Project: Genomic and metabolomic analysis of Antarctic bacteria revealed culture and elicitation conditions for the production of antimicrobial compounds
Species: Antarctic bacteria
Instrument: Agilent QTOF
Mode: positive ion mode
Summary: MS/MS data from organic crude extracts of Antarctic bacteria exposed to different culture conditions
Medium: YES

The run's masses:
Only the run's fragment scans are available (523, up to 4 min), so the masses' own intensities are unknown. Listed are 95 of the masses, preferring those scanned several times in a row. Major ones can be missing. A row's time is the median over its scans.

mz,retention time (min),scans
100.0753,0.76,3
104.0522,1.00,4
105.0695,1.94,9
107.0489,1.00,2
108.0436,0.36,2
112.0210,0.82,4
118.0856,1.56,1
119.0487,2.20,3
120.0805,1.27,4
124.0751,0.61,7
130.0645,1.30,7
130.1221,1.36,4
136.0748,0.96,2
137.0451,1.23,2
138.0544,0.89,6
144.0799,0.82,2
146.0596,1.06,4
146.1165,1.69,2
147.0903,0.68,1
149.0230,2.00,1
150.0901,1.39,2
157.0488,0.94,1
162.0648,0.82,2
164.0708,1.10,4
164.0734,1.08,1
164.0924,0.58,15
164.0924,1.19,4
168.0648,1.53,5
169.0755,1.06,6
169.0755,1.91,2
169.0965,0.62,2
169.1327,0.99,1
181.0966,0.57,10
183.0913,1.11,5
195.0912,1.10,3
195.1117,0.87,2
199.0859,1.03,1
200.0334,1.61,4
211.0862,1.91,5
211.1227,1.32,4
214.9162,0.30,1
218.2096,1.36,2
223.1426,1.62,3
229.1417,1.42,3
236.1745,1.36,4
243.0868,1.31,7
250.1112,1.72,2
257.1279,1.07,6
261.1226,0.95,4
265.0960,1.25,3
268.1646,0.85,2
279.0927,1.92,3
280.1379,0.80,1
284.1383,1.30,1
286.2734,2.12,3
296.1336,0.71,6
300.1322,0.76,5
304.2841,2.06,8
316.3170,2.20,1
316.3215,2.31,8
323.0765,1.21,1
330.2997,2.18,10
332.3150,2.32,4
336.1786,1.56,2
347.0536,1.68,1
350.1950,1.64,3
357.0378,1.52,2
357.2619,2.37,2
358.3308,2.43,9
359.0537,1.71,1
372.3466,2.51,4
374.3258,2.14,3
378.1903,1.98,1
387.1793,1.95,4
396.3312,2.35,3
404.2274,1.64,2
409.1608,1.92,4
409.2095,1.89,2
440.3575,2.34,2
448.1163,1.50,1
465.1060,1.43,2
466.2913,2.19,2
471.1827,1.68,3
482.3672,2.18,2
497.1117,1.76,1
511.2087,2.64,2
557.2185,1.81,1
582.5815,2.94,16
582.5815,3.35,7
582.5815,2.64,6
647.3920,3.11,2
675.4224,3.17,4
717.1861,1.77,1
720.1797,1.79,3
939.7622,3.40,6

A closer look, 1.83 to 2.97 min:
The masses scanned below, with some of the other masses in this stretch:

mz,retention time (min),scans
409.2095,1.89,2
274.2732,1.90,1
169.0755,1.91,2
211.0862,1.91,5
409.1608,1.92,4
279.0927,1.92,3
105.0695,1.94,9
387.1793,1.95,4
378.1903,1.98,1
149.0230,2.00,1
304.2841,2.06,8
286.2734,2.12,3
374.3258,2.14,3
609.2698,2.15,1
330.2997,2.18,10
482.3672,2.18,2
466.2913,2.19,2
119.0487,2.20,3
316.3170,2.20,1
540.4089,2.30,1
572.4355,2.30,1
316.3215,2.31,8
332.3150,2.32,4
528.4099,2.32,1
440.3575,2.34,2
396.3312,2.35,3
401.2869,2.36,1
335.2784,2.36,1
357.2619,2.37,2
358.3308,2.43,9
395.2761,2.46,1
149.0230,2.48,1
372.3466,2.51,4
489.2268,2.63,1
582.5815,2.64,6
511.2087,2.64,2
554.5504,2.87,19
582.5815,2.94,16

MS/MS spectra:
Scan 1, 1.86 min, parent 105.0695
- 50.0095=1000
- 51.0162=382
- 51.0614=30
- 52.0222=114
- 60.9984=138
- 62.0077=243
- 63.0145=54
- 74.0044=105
Ion formula C8H9+; adduct and structure open. Some main peaks are unassigned, so the spectrum may be mixed.

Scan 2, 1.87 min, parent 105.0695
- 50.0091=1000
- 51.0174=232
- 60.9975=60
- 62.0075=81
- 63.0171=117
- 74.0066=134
Ion formula C8H9+; adduct and structure open. Some main peaks are unassigned, so the spectrum may be mixed.

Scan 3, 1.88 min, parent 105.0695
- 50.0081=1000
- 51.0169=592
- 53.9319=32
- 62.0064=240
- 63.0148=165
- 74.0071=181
Ion formula C8H9+; adduct and structure open. Some main peaks are unassigned, so the spectrum may be mixed.

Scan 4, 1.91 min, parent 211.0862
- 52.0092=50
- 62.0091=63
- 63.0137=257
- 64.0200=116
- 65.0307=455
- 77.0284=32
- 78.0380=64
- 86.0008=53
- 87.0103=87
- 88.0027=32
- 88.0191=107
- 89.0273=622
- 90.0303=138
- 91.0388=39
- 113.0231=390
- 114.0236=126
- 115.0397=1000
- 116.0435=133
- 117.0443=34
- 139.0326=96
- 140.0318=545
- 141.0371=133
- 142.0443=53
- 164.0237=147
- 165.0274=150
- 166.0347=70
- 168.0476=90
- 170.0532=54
Ion formula probably C13H11N2O+. A better scan would help confirm this. Some main peaks are unassigned, so the spectrum may be mixed.

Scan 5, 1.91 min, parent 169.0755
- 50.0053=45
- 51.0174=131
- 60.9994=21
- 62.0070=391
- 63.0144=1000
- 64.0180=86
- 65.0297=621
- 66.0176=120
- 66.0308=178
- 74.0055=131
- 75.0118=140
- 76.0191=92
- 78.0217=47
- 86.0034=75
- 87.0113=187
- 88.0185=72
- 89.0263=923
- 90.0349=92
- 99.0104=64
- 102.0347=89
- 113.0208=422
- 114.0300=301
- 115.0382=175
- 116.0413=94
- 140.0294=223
Ion formula C11H9N2+; adduct and structure open. A better scan would help confirm this. Some main peaks are unassigned, so the spectrum may be mixed.

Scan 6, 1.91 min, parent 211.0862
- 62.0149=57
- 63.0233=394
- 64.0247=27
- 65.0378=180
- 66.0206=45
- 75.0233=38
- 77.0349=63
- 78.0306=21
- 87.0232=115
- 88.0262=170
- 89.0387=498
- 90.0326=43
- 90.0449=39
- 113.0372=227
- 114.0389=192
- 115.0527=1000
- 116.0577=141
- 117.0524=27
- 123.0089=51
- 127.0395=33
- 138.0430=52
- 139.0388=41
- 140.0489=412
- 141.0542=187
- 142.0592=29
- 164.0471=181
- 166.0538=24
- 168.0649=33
Likely formula C13H10N2O ([M+H]+, ion C13H11N2O+).
Annotated peaks: m/z 140.0489 C10H6N+ loss of C3H5NO | m/z 115.0527 C9H7+ loss of C4H4N2O | m/z 113.0372 C9H5+ loss of C4H6N2O | m/z 89.0387 C7H5+ | m/z 65.0378 C5H5+ | m/z 63.0233 C5H3+

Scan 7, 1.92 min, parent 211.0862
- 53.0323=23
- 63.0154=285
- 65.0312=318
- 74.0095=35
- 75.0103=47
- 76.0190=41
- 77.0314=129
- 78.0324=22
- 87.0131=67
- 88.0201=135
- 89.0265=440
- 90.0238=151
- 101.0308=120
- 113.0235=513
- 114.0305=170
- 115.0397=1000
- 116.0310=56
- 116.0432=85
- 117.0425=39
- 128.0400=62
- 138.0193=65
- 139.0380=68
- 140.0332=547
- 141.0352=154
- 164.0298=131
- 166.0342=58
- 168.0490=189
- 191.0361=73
Ion formula probably C13H11N2O+. A better scan would help confirm this. Some main peaks are unassigned, so the spectrum may be mixed.

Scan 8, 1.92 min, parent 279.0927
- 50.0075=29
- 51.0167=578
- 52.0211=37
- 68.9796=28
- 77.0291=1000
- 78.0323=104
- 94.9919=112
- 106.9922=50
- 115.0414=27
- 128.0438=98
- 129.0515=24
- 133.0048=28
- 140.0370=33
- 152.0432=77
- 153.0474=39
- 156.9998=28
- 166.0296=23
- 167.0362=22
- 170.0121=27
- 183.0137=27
Ion formula probably C18H16OP+. A better scan would help confirm this. Some main peaks are unassigned, so the spectrum may be mixed.

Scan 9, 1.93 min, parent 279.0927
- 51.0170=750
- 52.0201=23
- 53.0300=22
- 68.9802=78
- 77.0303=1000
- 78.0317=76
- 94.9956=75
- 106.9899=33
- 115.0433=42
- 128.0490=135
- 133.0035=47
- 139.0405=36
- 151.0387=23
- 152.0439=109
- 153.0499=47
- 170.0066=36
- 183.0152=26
Ion formula probably C18H16OP+. A better scan would help confirm this. Some main peaks are unassigned, so the spectrum may be mixed.

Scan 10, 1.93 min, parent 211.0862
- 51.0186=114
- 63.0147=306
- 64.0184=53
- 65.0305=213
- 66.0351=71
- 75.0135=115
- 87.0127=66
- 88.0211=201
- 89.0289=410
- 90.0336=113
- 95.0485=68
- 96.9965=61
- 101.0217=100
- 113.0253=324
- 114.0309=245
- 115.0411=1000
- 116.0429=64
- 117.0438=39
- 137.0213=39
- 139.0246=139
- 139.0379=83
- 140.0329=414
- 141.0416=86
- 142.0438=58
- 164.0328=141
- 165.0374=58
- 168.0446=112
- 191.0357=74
Ion formula probably C13H11N2O+. A better scan would help confirm this. Some main peaks are unassigned, so the spectrum may be mixed.

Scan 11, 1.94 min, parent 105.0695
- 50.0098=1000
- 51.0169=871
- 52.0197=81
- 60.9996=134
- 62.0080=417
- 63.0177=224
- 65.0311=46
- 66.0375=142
Ion formula C8H9+; adduct and structure open. Some main peaks are unassigned, so the spectrum may be mixed.

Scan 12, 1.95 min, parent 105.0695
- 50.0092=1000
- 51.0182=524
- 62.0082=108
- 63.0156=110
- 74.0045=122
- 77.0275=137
Ion formula C8H9+; adduct and structure open. Some main peaks are unassigned, so the spectrum may be mixed.

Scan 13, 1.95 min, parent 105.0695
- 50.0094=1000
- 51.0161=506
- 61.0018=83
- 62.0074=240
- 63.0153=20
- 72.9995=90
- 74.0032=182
Ion formula C8H9+; adduct and structure open. Some main peaks are unassigned, so the spectrum may be mixed.

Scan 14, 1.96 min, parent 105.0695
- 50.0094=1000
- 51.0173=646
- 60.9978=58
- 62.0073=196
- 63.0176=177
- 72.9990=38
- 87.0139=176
Ion formula C8H9+; adduct and structure open. Some main peaks are unassigned, so the spectrum may be mixed.

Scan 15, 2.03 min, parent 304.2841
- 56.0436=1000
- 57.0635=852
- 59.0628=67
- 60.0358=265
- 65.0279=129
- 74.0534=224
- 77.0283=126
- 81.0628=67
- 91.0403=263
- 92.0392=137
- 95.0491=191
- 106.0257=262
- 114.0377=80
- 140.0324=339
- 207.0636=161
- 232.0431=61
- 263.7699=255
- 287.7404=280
Ion formula probably C17H38NO3+. A better scan would help confirm this. Some main peaks are unassigned, so the spectrum may be mixed.

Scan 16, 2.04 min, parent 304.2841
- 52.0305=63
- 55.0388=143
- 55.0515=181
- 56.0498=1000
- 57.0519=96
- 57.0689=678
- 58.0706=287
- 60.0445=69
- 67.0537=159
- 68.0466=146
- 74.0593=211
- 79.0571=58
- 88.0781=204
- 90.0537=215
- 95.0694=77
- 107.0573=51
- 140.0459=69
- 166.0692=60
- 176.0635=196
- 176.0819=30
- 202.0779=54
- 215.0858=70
Ion formula probably C17H38NO3+. A better scan would help confirm this.
Annotated peaks: m/z 90.0537 C3H8NO2+ | m/z 74.0593 C3H8NO+ | m/z 67.0537 C5H7+ | m/z 60.0445 C2H6NO+ | m/z 57.0689 C4H9+ | m/z 56.0498 C3H6N+

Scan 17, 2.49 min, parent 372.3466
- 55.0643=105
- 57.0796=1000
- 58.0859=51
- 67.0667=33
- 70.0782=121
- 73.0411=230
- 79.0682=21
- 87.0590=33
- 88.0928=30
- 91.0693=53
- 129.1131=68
Ion formula C22H46NO3+; adduct and structure open. A better scan would help confirm this. Some main peaks are unassigned, so the spectrum may be mixed.

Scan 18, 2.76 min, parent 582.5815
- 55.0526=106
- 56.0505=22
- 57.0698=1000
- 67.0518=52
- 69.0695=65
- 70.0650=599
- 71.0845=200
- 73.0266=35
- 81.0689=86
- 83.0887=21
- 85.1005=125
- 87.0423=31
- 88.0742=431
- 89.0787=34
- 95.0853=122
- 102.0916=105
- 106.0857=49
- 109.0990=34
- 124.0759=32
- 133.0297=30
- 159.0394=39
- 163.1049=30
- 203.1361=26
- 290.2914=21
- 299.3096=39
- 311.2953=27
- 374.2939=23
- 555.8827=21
Formula candidates: C37H76NO3+ 0.71. The first would be C37H75NO3 as [M+H]+. Under C37H76NO3+: assigned product ions: 106.0857 C4H12NO2+, 102.0916 C5H12NO+, 95.0853 C7H11+, 88.0742 C4H10NO+, 85.1005 C6H13+, 81.0689 C6H9+, 71.0845 C5H11+, 70.0650 C4H8N+, 69.0695 C5H9+, 57.0698 C4H9+, 55.0526 C4H7+.

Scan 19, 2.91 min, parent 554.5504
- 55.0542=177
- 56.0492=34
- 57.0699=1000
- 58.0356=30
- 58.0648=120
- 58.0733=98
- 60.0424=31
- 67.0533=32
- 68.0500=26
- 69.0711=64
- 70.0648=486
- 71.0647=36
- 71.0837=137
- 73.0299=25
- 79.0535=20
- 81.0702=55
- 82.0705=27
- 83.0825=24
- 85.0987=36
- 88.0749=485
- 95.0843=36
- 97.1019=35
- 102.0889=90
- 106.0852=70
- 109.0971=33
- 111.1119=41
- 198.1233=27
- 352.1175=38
Ion formula probably C35H72NO3+.
Annotated peaks: m/z 81.0702 C6H9+ | m/z 71.0837 C5H11+ | m/z 69.0711 C5H9+ | m/z 57.0699 C4H9+ | m/z 55.0542 C4H7+

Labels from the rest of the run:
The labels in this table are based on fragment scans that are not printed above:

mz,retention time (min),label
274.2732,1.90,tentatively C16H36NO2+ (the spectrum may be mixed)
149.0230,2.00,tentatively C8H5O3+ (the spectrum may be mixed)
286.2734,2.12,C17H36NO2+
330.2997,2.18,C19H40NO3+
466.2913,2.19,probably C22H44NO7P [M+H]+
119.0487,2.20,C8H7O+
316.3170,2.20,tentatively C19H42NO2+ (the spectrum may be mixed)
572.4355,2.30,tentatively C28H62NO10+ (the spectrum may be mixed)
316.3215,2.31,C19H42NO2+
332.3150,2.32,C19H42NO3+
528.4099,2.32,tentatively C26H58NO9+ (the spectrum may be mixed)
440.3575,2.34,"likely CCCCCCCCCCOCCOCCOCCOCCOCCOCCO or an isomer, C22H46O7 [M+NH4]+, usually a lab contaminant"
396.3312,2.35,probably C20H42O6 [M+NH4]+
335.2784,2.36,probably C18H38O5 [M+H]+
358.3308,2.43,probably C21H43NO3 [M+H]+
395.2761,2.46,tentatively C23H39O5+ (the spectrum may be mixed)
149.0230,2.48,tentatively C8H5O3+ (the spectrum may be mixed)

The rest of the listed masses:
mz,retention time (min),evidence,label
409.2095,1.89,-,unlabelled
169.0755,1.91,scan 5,probably C11H9N2+ (the spectrum may be mixed)
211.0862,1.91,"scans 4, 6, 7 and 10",probably C13H10N2O [M+H]+
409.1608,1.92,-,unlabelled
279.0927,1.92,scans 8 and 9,tentatively C18H16OP+ (the spectrum may be mixed)
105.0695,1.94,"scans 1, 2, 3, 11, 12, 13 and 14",probably C8H9+ (the spectrum may be mixed)
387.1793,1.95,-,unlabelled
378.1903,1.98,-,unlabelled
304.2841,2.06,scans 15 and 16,tentatively C17H38NO3+ (the spectrum may be mixed)
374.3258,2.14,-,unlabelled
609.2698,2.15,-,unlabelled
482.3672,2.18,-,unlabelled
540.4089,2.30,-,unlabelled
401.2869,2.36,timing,probably [M+Na]+ of the molecule that gives 396.3312 (C20H42O6)
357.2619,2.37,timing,probably [M+Na]+ of the molecule that gives 335.2784 (C18H38O5)
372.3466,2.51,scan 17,probably C22H46NO3+ (the spectrum may be mixed)
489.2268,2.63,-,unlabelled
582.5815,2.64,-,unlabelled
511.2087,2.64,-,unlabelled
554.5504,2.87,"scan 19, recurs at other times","tentatively C35H72NO3+ (perhaps background, or a peak's tail)"
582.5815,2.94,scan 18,unlabelled

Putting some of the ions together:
- At 2.35 min, 2 masses probably come from one molecule, C20H42O6: 396.3312 [M+NH4]+ and 401.2869 [M+Na]+.
- At 2.36 min, 2 masses probably come from one molecule, C18H38O5: 335.2784 [M+H]+ and 357.2619 [M+Na]+.